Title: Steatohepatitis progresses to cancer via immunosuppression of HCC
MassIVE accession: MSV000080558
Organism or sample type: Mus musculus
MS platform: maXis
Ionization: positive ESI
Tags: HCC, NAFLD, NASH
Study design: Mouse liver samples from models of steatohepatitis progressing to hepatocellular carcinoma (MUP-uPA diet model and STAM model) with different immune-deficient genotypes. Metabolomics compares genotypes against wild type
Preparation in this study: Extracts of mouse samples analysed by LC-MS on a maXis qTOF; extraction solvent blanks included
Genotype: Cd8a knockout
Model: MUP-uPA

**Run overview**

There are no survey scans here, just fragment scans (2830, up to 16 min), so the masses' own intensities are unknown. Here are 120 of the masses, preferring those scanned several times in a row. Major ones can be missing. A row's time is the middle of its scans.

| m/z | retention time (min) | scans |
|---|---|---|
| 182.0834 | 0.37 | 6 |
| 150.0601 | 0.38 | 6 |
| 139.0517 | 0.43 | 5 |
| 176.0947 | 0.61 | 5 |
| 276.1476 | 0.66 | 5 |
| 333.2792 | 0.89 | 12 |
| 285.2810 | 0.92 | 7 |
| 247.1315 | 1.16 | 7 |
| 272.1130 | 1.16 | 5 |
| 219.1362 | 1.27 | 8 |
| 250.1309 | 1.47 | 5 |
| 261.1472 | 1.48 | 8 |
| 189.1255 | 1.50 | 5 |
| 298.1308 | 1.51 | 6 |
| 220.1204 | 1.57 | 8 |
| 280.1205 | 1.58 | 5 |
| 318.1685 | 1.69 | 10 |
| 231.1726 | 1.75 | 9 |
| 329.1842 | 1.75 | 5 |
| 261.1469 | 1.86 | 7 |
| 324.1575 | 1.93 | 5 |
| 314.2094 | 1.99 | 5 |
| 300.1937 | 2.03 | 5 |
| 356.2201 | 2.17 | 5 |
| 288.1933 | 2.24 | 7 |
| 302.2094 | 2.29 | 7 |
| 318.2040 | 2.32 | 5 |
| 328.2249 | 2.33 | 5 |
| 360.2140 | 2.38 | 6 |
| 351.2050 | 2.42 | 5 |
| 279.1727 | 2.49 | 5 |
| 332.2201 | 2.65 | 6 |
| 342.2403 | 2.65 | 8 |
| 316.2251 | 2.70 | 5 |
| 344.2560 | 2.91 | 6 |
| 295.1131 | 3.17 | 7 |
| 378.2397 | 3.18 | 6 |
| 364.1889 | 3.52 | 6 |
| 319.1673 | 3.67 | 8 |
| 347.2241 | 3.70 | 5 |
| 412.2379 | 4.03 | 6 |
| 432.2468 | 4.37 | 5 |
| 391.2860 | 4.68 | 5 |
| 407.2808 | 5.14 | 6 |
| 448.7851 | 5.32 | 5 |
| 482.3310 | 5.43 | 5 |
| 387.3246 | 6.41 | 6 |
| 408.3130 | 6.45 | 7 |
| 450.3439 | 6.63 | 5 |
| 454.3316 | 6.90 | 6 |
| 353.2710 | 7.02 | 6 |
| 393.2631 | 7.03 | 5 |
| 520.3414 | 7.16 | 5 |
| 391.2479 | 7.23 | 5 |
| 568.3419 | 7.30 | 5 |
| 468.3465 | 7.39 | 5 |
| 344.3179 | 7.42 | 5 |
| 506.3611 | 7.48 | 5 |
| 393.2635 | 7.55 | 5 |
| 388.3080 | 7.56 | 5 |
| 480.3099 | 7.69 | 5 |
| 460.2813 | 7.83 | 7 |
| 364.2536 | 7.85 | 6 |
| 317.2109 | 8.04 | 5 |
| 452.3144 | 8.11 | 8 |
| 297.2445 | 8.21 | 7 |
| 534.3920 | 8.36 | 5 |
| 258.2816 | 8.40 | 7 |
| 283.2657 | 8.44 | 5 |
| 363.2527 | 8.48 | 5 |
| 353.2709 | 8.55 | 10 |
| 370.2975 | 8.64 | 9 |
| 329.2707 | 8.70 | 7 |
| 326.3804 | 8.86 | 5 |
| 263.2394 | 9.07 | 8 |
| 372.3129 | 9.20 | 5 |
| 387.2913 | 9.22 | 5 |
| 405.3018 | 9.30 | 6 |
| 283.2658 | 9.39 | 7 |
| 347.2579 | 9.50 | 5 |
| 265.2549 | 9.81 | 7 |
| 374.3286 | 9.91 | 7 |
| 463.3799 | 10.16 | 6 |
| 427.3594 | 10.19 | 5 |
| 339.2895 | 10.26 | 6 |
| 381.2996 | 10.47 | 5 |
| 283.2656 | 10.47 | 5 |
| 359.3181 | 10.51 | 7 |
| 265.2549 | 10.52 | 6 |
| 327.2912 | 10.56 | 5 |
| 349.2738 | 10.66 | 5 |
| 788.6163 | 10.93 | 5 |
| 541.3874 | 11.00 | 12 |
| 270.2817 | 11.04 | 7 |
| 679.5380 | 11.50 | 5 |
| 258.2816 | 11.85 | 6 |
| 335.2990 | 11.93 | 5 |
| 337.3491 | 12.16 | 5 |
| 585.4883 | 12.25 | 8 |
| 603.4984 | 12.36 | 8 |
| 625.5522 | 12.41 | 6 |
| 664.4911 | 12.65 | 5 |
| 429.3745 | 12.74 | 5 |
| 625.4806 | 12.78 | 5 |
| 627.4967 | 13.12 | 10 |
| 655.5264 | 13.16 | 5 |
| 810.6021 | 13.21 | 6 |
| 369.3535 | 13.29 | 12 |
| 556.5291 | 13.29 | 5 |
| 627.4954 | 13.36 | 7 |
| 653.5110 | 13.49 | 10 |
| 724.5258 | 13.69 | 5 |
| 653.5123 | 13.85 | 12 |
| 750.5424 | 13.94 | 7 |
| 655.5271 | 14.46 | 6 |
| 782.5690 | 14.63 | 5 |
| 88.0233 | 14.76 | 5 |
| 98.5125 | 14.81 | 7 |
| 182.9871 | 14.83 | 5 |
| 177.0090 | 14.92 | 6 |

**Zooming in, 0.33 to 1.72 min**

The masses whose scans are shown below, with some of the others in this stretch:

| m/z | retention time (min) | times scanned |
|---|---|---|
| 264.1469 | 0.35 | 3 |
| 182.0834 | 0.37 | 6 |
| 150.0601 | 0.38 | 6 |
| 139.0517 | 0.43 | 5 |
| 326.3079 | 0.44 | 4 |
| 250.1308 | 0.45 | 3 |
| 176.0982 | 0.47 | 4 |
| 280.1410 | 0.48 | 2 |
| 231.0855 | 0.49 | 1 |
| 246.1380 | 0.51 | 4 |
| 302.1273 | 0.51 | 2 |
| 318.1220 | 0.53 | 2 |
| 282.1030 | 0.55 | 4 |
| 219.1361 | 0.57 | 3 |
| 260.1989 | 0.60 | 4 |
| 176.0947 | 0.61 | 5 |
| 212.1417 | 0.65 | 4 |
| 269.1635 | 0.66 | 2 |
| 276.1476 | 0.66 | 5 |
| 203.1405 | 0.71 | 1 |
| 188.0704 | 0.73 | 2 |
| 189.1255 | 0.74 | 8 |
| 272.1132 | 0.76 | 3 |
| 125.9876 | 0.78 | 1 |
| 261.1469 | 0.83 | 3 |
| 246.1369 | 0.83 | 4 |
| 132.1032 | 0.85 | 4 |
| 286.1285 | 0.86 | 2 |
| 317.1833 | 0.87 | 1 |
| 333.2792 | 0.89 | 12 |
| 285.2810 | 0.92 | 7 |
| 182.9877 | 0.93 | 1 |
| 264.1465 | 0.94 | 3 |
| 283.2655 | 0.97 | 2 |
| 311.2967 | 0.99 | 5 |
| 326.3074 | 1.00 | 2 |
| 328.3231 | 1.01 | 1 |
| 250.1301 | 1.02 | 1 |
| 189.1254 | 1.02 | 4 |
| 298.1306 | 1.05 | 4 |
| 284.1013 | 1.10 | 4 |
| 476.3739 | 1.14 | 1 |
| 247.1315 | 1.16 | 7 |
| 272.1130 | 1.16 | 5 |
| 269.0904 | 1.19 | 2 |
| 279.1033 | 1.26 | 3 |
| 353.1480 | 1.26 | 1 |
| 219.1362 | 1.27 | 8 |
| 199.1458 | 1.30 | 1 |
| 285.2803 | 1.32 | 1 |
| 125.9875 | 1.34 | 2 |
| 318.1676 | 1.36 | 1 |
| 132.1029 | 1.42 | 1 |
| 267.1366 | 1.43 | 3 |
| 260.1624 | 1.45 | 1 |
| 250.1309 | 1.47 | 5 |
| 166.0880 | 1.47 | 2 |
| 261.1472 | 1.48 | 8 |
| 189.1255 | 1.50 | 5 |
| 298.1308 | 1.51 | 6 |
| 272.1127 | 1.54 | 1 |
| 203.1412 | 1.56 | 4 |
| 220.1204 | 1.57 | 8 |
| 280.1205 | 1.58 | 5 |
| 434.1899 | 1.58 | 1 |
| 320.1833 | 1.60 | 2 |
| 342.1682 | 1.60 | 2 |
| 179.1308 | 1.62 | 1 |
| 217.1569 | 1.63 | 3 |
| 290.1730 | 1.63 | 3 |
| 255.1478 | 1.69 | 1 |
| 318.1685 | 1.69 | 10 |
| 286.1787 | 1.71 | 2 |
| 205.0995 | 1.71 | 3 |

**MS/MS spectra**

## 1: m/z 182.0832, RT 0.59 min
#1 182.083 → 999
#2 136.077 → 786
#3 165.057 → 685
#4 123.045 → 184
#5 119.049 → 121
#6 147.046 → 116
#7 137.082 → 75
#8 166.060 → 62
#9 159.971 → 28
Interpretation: Likely Tyrosine, NC(Cc1ccc(O)cc1)C(=O)O (C9H11NO3, [M+H]+).
Structure candidates for C9H11NO3 [M+H]+, most likely first:
  Tyrosine, NC(Cc1ccc(O)cc1)C(=O)O, p=90%
  other, p=10%
Fragment ions:
  119.049 = C8H7O+ (loss of CH5NO2)
  123.045 = C7H7O2+ (loss of C2H5NO)
  136.077 = C8H10NO+ tyrosine immonium
  147.046 = C9H7O2+ (loss of H2O + NH3)
  165.057 = C9H9O3+ (loss of NH3)
  182.083 = C9H12NO3+ (precursor)

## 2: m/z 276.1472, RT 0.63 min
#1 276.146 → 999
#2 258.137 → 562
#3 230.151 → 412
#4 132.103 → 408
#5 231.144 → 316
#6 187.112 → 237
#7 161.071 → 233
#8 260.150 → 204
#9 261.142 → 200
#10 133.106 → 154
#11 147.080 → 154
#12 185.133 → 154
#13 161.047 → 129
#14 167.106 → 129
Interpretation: Best ion formula, uncertain: C12H22NO6+. A better scan would help confirm this.

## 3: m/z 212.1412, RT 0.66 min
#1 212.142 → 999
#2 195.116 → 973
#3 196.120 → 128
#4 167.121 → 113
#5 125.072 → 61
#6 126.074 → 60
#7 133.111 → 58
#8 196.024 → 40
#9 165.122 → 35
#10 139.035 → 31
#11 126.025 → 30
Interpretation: The ion is C10H18N3O2+. A better scan would help confirm this.

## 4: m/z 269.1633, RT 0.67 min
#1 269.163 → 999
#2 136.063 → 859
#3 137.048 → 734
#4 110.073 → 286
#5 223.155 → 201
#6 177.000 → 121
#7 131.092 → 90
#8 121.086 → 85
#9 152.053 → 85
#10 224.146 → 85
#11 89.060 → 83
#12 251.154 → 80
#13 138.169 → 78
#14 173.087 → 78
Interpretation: Ion C12H21N4O3+, likely [M+H]+ of C12H20N4O3; structure open. A better scan would help confirm this.
Structure candidates for C12H20N4O3 [M+H]+, most likely first:
  Histidinyl-Leucine, CC(C)CC(NC(=O)C(N)Cc1c[nH]cn1)C(=O)O, p=16%
  Histidinyl-Isoleucine, CCC(C)C(NC(=O)C(N)Cc1c[nH]cn1)C(=O)O, p=10%
  other, p=74%
Fragment ions:
  110.073 = C5H8N3+ (loss of C7H13NO3)
  121.086 = C5H13O3+ (loss of C7H8N4)
  131.092 = C4H11N4O+ (loss of C8H10O2)
  223.155 = C11H19N4O+ (loss of CH2O2)
  269.163 = C12H21N4O3+ (precursor)

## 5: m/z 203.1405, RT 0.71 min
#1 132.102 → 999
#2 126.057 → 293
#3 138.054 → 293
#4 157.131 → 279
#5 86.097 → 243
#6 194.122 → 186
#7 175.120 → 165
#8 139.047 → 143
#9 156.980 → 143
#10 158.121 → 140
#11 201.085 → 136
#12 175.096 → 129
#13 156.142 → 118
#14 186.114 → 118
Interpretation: Losses from the precursor: NH3 to 186.114. By mass alone: 86.097 C5H12N+. Often a marker: 86.097 (leucine or isoleucine immonium); isomers are possible. Ranked ion formulas (unconfirmed): C9H19N2O3+ 0.37.

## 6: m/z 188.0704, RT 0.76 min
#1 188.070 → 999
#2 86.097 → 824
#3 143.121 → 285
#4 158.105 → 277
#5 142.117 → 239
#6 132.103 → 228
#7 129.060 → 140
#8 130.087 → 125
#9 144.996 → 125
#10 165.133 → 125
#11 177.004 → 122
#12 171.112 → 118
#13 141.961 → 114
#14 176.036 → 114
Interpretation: Best ion formula, uncertain: C11H10NO2+. Possibly formed in the source. Some main peaks are unassigned, so the spectrum may be mixed.

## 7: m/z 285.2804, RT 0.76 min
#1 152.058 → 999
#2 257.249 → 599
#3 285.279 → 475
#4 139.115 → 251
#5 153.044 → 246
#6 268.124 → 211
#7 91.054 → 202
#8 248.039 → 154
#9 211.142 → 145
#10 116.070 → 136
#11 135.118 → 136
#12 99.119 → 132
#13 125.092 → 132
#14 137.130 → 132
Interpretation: Best ion formula, uncertain: C18H37O2+. Some main peaks are unassigned, so the spectrum may be mixed.

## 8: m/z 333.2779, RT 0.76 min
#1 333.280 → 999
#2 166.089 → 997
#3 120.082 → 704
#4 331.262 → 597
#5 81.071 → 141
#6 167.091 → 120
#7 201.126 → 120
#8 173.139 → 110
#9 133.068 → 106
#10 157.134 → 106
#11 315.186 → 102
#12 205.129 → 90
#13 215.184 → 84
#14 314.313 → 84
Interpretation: By mass alone: 120.082 C8H10N+, 81.071 C6H9+. Often a marker: 120.082 (phenylalanine immonium); isomers are possible.

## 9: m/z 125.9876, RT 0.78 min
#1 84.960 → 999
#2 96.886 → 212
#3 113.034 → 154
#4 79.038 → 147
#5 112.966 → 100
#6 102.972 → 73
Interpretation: Likely inorganic or metal-containing ion.

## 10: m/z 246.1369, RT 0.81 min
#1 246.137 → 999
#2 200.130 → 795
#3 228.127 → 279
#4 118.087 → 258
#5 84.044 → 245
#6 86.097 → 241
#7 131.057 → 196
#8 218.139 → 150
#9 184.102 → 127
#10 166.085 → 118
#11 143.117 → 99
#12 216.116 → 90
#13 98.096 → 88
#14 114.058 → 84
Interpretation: Losses from the precursor: H2O to 228.127. By mass alone: 86.097 C5H12N+. Often a marker: 86.097 (leucine or isoleucine immonium); isomers are possible.

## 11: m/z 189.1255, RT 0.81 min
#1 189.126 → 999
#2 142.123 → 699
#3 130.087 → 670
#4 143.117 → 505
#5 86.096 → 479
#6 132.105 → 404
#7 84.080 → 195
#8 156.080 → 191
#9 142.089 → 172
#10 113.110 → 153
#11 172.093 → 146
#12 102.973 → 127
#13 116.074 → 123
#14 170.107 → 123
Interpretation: Ion C8H17N2O3+, likely [M+H]+ of C8H16N2O3; structure open.

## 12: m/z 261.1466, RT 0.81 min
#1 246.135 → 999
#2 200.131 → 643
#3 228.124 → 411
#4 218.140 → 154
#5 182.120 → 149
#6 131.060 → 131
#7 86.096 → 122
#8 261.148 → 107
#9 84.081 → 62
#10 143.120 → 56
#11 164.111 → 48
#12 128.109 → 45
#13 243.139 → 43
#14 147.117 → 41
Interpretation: Ion C11H21N2O5+, likely [M+H]+ of C11H20N2O5; structure open.

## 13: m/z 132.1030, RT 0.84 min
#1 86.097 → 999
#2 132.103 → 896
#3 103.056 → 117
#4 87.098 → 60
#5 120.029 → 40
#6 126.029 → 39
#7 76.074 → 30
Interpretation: [M+H]+ of C6H13NO2; a weak lead is Leucine, CC(C)CC(N)C(=O)O or something close to it. Likely class: Carboxylic acids and derivatives. A better scan would help confirm this.
Fragment ions:
  86.097 = C5H12N+ (loss of CH2O2)
  132.103 = C6H14NO2+ (precursor)

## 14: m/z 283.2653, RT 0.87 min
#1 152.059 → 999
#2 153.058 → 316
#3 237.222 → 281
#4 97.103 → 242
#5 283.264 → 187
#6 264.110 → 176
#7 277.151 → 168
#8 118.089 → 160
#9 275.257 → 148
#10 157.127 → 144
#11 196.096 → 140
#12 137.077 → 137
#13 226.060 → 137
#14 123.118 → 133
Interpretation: Best ion formula, uncertain: C18H35O2+. Some main peaks are unassigned, so the spectrum may be mixed.

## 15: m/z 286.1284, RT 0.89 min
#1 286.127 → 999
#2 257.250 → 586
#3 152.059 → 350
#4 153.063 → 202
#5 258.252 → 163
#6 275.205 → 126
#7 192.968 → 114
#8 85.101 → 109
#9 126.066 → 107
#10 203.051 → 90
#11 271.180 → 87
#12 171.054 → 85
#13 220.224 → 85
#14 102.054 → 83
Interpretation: By mass alone: 102.054 C4H8NO2+, 85.101 C6H13+.

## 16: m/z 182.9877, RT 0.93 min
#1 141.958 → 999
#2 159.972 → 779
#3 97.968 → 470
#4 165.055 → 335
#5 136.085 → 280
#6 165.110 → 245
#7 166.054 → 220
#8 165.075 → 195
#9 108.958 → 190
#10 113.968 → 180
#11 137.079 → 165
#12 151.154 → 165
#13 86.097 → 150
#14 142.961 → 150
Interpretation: Likely inorganic or metal-containing ion. A better scan would help confirm this.

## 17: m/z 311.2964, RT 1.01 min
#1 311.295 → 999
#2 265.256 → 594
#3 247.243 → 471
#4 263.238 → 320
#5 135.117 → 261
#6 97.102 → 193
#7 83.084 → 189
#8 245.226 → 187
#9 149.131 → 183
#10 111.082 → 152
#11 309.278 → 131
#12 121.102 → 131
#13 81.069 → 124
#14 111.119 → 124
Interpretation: Lipid FA 18:1 ethyl ester (C20H38O2, [M+H]+); chains and positions are not fixed.
Fragment ions:
  81.069 = C6H9+
  97.102 = C7H13+
  111.082 = C7H11O+
  121.102 = C9H13+
  135.117 = C10H15+
  245.226 = C18H29+
  247.243 = C18H31+
  263.238 = C18H31O+
  265.256 = C18H33O+ (loss of C2H6O)
  311.295 = C20H39O2+ (precursor)

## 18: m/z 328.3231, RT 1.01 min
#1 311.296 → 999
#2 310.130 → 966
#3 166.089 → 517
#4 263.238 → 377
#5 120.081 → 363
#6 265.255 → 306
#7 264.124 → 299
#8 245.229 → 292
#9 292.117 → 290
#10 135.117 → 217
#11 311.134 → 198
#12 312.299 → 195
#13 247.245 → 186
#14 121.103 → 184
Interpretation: Ion C20H42NO2+, likely [M+NH4]+ of C20H38O2; structure open. Some main peaks are unassigned, so the spectrum may be mixed.

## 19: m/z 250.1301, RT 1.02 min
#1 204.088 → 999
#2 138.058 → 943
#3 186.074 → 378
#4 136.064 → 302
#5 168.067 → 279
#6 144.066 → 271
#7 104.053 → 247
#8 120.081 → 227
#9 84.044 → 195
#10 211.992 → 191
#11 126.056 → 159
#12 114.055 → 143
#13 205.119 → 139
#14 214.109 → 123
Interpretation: Ion C10H20NO6+, likely [M+H]+ of C10H19NO6; structure open.
Structure candidates for C10H19NO6 [M+H]+, most likely first:
  CCOC1OC(CO)C(O)C(O)C1NC(C)=O, p=38%
  COC1OC(CO)C(O)C(OC)C1NC(C)=O, p=10%
  other, p=52%
Fragment ions:
  84.044 = C4H6NO+ (loss of C6H14O5)
  114.055 = C5H8NO2+ (loss of C5H12O4)
  120.081 = C8H10N+
  126.056 = C6H8NO2+
  144.066 = C6H10NO3+ (loss of C4H10O3)
  168.067 = C8H10NO3+
  204.088 = C8H14NO5+ (loss of C2H6O)
  214.109 = C10H16NO4+ (loss of 2 H2O)

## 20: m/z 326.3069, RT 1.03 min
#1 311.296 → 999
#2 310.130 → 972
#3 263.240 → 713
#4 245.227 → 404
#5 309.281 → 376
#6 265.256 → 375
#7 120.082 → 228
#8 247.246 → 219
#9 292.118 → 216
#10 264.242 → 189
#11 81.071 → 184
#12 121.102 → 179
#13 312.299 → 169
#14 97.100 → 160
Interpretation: Best ion formula, uncertain: C20H40NO2+.

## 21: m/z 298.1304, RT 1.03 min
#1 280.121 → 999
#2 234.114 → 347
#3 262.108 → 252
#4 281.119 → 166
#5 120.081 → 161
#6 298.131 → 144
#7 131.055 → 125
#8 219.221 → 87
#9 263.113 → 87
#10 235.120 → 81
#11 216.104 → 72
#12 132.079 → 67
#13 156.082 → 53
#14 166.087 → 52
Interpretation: Ion C14H20NO6+, likely [M+H]+ of C14H19NO6; structure open. Likely class: Carboxylic acids and derivatives.
Structure candidates for C14H19NO6 [M+H]+, most likely first:
  O=C(O)C(Cc1ccccc1)NCC1(O)OCC(O)C1O, p=24%
  O=C(O)C(Cc1ccccc1)NCC(=O)C(O)C(O)CO, p=19%
  other, p=57%
Fragment ions:
  120.081 = C8H10N+ (loss of C6H10O6)
  156.082 = C11H10N+
  166.087 = C9H12NO2+ (loss of C5H8O4)
  216.104 = C13H14NO2+
  234.114 = C13H16NO3+ (loss of CH2O2 + H2O)
  262.108 = C14H16NO4+ (loss of 2 H2O)
  280.121 = C14H18NO5+ (loss of H2O)
  298.131 = C14H20NO6+ (precursor)

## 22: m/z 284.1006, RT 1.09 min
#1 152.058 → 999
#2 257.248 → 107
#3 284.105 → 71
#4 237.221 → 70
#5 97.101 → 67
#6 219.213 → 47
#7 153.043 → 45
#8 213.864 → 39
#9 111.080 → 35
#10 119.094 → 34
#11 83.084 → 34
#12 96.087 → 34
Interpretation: Best ion formula, uncertain: C10H14N5O5+.
Structure candidates for C10H13N5O5 [M+H]+, most likely first:
  Guanosine, Nc1nc2c(ncn2C2OC(CO)C(O)C2O)c(=O)[nH]1, p=11%
  other, p=89%
Fragment ions:
  97.101 = C7H13+ (loss of C3HN5O5)
  152.058 = C5H6N5O+ (loss of C5H8O4)

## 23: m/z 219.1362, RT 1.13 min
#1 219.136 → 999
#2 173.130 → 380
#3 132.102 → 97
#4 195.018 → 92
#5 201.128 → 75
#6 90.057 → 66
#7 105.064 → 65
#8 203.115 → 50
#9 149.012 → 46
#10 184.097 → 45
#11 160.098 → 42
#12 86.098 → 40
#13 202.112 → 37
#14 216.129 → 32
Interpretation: Ion C9H19N2O4+, likely [M+H]+ of C9H18N2O4; structure open. Likely class: Carboxylic acids and derivatives. A better scan would help confirm this.
Structure candidates for C9H18N2O4 [M+H]+, most likely first:
  Serylleucine, CC(C)CC(NC(=O)C(N)CO)C(=O)O, p=17%
  CC(C)CC(NC(=O)C(O)CN)C(=O)O, p=7%
  other, p=76%
Fragment ions:
  86.098 = C5H12N+ (loss of C4H7NO4)
  132.102 = C6H14NO2+ (loss of C3H5NO2)
  160.098 = C7H14NO3+ (loss of C2H5NO)
  173.130 = C8H17N2O2+ (loss of CH2O2)
  184.097 = C9H14NO3+ (loss of H2O + NH3)
  219.136 = C9H19N2O4+ (precursor)

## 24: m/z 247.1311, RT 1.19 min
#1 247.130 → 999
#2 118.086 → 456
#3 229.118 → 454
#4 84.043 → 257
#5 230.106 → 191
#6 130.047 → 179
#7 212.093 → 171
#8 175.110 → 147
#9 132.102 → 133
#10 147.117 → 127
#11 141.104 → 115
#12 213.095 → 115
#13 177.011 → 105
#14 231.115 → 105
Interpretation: Ion C10H19N2O5+, likely [M+H]+ of C10H18N2O5; structure open.

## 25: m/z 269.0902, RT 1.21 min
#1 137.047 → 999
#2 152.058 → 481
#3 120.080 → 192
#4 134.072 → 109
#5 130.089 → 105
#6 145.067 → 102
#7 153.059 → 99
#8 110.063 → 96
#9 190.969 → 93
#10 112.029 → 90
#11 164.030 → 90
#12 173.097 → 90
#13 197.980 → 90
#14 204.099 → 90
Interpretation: Best ion formula, uncertain: C10H13N4O5+.
Structure candidates for C10H12N4O5 [M+H]+, most likely first:
  Allopurinol riboside, OCC1OC(n2ncc3c(O)ncnc32)C(O)C1O, p=10%
  other, p=90%
Fragment ions:
  120.080 = C8H10N+ (loss of C2H3N3O5)
  134.072 = C7H8N3+ (loss of C3H5NO5)
  137.047 = C5H5N4O+ (loss of C5H8O4)
  164.030 = C3H6N3O5+ (loss of C7H7N)

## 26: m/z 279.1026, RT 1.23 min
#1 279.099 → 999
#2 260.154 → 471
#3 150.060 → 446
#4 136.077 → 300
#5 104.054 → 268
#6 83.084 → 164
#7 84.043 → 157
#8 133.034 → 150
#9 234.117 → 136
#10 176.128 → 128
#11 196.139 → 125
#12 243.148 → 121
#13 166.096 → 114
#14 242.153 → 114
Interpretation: Losses from the precursor: C5H7NO3 to 150.060. By mass alone: 136.077 C8H10NO+. Often a marker: 136.077 (tyrosine immonium); isomers are possible.

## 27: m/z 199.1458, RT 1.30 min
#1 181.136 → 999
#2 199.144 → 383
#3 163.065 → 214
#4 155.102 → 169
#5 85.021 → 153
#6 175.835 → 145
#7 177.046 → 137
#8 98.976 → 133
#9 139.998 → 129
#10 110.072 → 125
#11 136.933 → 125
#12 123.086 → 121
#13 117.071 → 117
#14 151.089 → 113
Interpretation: Best ion formula, uncertain: C10H19N2O2+. A better scan would help confirm this.

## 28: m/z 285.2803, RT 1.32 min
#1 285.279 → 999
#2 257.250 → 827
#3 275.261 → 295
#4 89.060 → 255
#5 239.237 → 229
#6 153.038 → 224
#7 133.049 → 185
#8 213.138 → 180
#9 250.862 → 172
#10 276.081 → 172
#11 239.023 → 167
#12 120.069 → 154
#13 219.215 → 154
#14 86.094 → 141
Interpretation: Losses from the precursor: C2H4 to 257.250, C2H6O to 239.237. By mass alone: 89.060 C4H9O2+. Often a marker: 89.060 (polyethylene glycol unit); isomers are possible.

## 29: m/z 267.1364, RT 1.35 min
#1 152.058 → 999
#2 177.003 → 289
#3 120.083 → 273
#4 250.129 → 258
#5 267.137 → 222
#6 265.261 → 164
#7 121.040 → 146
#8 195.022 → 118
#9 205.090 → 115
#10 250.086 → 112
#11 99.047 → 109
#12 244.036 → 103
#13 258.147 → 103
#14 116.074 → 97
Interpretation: Best ion formula, uncertain: C13H19N2O4+. A better scan would help confirm this.

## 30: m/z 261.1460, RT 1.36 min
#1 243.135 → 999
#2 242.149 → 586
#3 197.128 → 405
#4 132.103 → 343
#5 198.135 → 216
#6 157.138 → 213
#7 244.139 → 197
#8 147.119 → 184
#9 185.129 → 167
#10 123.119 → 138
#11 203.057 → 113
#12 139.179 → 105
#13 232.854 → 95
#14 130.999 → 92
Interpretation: [M+H]+ of C11H20N2O5; a weak lead is gamma-Glutamylleucine, CC(C)CC(NC(=O)CCC(N)C(=O)O)C(=O)O or something close to it.

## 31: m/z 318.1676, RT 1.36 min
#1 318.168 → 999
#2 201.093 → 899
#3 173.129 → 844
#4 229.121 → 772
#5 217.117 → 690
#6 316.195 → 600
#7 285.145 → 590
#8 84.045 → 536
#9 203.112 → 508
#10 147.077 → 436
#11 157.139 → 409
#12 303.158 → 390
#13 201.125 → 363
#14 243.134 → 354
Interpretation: Best ion formula, uncertain: C13H24N3O6+. A better scan would help confirm this.

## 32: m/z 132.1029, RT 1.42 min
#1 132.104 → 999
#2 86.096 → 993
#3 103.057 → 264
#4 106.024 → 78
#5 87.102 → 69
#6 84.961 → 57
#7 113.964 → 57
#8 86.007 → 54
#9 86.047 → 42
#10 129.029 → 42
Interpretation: The ion is C6H14NO2+. Possibly formed in the source.
Fragment ions:
  86.096 = C5H12N+ (loss of CH2O2)
  132.104 = C6H14NO2+ (precursor)

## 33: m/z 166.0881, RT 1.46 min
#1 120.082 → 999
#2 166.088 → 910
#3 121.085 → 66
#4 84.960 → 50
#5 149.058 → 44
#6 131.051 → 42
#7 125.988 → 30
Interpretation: [M+H]+ of C9H11NO2: Phenylalanine, NC(Cc1ccccc1)C(=O)O. Likely class: Carboxylic acids and derivatives.
Structure candidates for C9H11NO2 [M+H]+, most likely first:
  Phenylalanine, NC(Cc1ccccc1)C(=O)O, p=93%
  other, p=7%
Fragment ions:
  120.082 = C8H10N+ phenylalanine immonium
  131.051 = C9H7O+ (loss of H2O + NH3)
  166.088 = C9H12NO2+ (precursor)

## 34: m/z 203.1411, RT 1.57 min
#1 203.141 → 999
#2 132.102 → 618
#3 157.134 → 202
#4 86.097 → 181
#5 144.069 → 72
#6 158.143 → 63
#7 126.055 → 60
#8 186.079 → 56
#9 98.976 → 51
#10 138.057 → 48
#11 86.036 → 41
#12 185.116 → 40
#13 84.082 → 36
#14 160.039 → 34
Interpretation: Ion C9H19N2O3+, likely [M+H]+ of C9H18N2O3; structure open. Likely class: Carboxylic acids and derivatives.
Structure candidates for C9H18N2O3 [M+H]+, most likely first:
  Ala-Leu, CC(C)CC(NC(=O)C(C)N)C(=O)O, p=18%
  Ala-Ile, CCC(C)C(NC(=O)C(C)N)C(=O)O, p=18%
  H-Beta-Ala-Leu-OH, CC(C)CC(NC(=O)CCN)C(=O)O, p=4%
  other, p=60%
Fragment ions:
  84.082 = C5H10N+ (loss of C4H9NO3)
  86.097 = C5H12N+ (loss of C4H7NO3)
  126.055 = C6H8NO2+
  132.102 = C6H14NO2+ (loss of C3H5NO)
  157.134 = C8H17N2O+ (loss of CH2O2)
  203.141 = C9H19N2O3+ (precursor)

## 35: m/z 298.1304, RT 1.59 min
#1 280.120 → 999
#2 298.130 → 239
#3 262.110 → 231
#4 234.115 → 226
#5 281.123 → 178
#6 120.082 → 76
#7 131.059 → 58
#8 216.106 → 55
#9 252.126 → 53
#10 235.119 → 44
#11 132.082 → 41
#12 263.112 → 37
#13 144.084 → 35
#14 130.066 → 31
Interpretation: Ion C14H20NO6+, likely [M+H]+ of C14H19NO6; structure open.
Structure candidates for C14H19NO6 [M+H]+, most likely first:
  O=C(O)C(Cc1ccccc1)NCC1(O)OCC(O)C1O, p=24%
  O=C(O)C(Cc1ccccc1)NCC(=O)C(O)C(O)CO, p=19%
  other, p=57%
Fragment ions:
  120.082 = C8H10N+ (loss of C6H10O6)
  132.082 = C9H10N+ (loss of C5H10O6)
  234.115 = C13H16NO3+ (loss of CH2O2 + H2O)
  252.126 = C13H18NO4+ (loss of CH2O2)
  262.110 = C14H16NO4+ (loss of 2 H2O)
  280.120 = C14H18NO5+ (loss of H2O)

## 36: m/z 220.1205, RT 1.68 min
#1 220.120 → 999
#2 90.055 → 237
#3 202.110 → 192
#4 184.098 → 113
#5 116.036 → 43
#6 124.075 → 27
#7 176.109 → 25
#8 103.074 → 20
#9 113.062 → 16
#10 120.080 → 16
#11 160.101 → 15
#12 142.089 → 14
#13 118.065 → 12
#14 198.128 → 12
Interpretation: Likely pantothenic acid, CC(C)(CO)C(O)C(=O)NCCC(=O)O (C9H17NO5, [M+H]+).
Structure candidates for C9H17NO5 [M+H]+, most likely first:
  pantothenic acid, CC(C)(CO)C(O)C(=O)NCCC(=O)O, p=89%
  other, p=11%
Fragment ions:
  90.055 = C3H8NO2+ (loss of C6H10O3)
  113.062 = C6H9O2+ (loss of C3H9NO3)
  116.036 = C4H6NO3+ (loss of C5H12O2)
  118.065 = C8H8N+
  120.080 = C8H10N+
  124.075 = C7H10NO+
  184.098 = C9H14NO3+ (loss of 2 H2O)
  220.120 = C9H18NO5+ (precursor)

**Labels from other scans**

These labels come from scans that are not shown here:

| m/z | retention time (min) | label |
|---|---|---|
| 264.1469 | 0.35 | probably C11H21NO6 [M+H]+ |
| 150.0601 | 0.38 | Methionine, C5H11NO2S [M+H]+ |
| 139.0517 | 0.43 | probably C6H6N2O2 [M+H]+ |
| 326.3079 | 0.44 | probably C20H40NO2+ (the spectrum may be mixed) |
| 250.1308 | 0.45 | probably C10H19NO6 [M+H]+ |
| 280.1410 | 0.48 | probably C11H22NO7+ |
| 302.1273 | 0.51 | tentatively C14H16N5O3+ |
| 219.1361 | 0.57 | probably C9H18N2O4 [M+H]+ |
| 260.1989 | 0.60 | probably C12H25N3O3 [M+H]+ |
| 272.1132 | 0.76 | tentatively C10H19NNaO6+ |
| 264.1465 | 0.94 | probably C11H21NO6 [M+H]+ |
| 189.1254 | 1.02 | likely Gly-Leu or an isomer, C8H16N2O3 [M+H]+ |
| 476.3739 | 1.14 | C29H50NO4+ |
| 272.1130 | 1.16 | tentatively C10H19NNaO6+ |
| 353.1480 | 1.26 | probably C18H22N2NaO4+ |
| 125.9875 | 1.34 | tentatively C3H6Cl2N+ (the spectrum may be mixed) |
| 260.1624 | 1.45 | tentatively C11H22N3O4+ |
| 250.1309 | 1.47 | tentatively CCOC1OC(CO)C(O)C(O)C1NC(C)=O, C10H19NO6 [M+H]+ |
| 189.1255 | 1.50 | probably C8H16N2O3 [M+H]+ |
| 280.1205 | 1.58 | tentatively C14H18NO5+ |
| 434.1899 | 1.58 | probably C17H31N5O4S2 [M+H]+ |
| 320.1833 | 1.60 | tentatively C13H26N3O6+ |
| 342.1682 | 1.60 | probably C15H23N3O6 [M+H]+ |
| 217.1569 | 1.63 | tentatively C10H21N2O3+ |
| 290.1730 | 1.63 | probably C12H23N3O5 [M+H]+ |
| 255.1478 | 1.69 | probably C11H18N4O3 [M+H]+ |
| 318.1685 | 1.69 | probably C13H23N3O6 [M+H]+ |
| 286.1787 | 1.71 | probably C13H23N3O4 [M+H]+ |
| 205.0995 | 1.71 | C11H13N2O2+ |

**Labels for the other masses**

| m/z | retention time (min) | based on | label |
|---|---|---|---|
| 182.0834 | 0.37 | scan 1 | likely Tyrosine, C9H11NO3 [M+H]+ |
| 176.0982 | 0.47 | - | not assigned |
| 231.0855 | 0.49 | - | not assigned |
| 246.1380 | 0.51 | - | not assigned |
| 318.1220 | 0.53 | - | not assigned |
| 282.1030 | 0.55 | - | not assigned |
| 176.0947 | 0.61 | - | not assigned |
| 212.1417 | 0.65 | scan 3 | probably C10H18N3O2+ |
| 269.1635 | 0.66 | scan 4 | probably C12H20N4O3 [M+H]+ |
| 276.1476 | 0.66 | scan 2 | tentatively C12H22NO6+ |
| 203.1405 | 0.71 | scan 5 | not assigned |
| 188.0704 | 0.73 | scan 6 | tentatively C11H10NO2+ (the spectrum may be mixed) |
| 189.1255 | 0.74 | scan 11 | probably C8H16N2O3 [M+H]+ |
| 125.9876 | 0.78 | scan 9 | probably an inorganic or metal-containing ion |
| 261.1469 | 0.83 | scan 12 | probably C11H20N2O5 [M+H]+ |
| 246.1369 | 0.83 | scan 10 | not assigned |
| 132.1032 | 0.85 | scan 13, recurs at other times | tentatively Leucine or an isomer, C6H13NO2 [M+H]+ (perhaps background, or a peak's tail) |
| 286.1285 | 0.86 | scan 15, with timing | probably [M+Na]+ of the molecule that gives 264.1465 (C11H21NO6) |
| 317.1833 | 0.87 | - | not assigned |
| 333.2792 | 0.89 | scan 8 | not assigned |
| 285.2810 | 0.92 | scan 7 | tentatively C18H37O2+ (the spectrum may be mixed) |
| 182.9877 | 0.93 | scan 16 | probably an inorganic or metal-containing ion |
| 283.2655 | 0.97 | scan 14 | tentatively C18H35O2+ (the spectrum may be mixed) |
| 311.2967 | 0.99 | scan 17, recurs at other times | FA 18:1 ethyl ester, C20H38O2 [M+H]+ (perhaps background, or a peak's tail) |
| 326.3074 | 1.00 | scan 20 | tentatively C20H40NO2+ |
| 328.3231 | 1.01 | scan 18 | probably C20H38O2 [M+NH4]+ (the spectrum may be mixed) |
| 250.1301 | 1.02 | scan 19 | probably C10H19NO6 [M+H]+ |
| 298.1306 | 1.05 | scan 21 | probably C14H19NO6 [M+H]+ |
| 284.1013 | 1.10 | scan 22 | tentatively C10H14N5O5+ |
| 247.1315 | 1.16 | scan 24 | probably C10H18N2O5 [M+H]+ |
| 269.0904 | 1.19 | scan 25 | tentatively C10H13N4O5+ |
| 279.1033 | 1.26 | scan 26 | not assigned |
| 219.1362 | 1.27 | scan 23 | probably C9H18N2O4 [M+H]+ |
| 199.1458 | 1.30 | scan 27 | tentatively C10H19N2O2+ |
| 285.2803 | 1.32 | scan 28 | not assigned |
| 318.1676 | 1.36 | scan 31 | tentatively C13H24N3O6+ |
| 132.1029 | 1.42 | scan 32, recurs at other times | C6H14NO2+ (perhaps background, or a peak's tail) |
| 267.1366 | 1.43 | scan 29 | tentatively C13H19N2O4+ |
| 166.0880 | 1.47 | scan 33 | Phenylalanine, C9H11NO2 [M+H]+ |
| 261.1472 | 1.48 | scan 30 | tentatively gamma-Glutamylleucine or an isomer, C11H20N2O5 [M+H]+ |
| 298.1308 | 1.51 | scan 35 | probably C14H19NO6 [M+H]+ |
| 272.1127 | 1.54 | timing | probably [M+Na]+ of the molecule that gives 250.1309 (tentatively CCOC1OC(CO)C(O)C(O)C1NC(C)=O) |
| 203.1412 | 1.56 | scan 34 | probably C9H18N2O3 [M+H]+ |
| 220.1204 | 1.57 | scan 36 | likely pantothenic acid, C9H17NO5 [M+H]+ |
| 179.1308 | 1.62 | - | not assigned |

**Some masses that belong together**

- At 0.94 min, 2 masses probably come from one molecule, C11H21NO6: 264.1465 [M+H]+ and 286.1285 [M+Na]+.
- At 1.47 min, 2 masses probably come from one molecule, tentatively CCOC1OC(CO)C(O)C(O)C1NC(C)=O (C10H19NO6): 250.1309 [M+H]+ and 272.1127 [M+Na]+.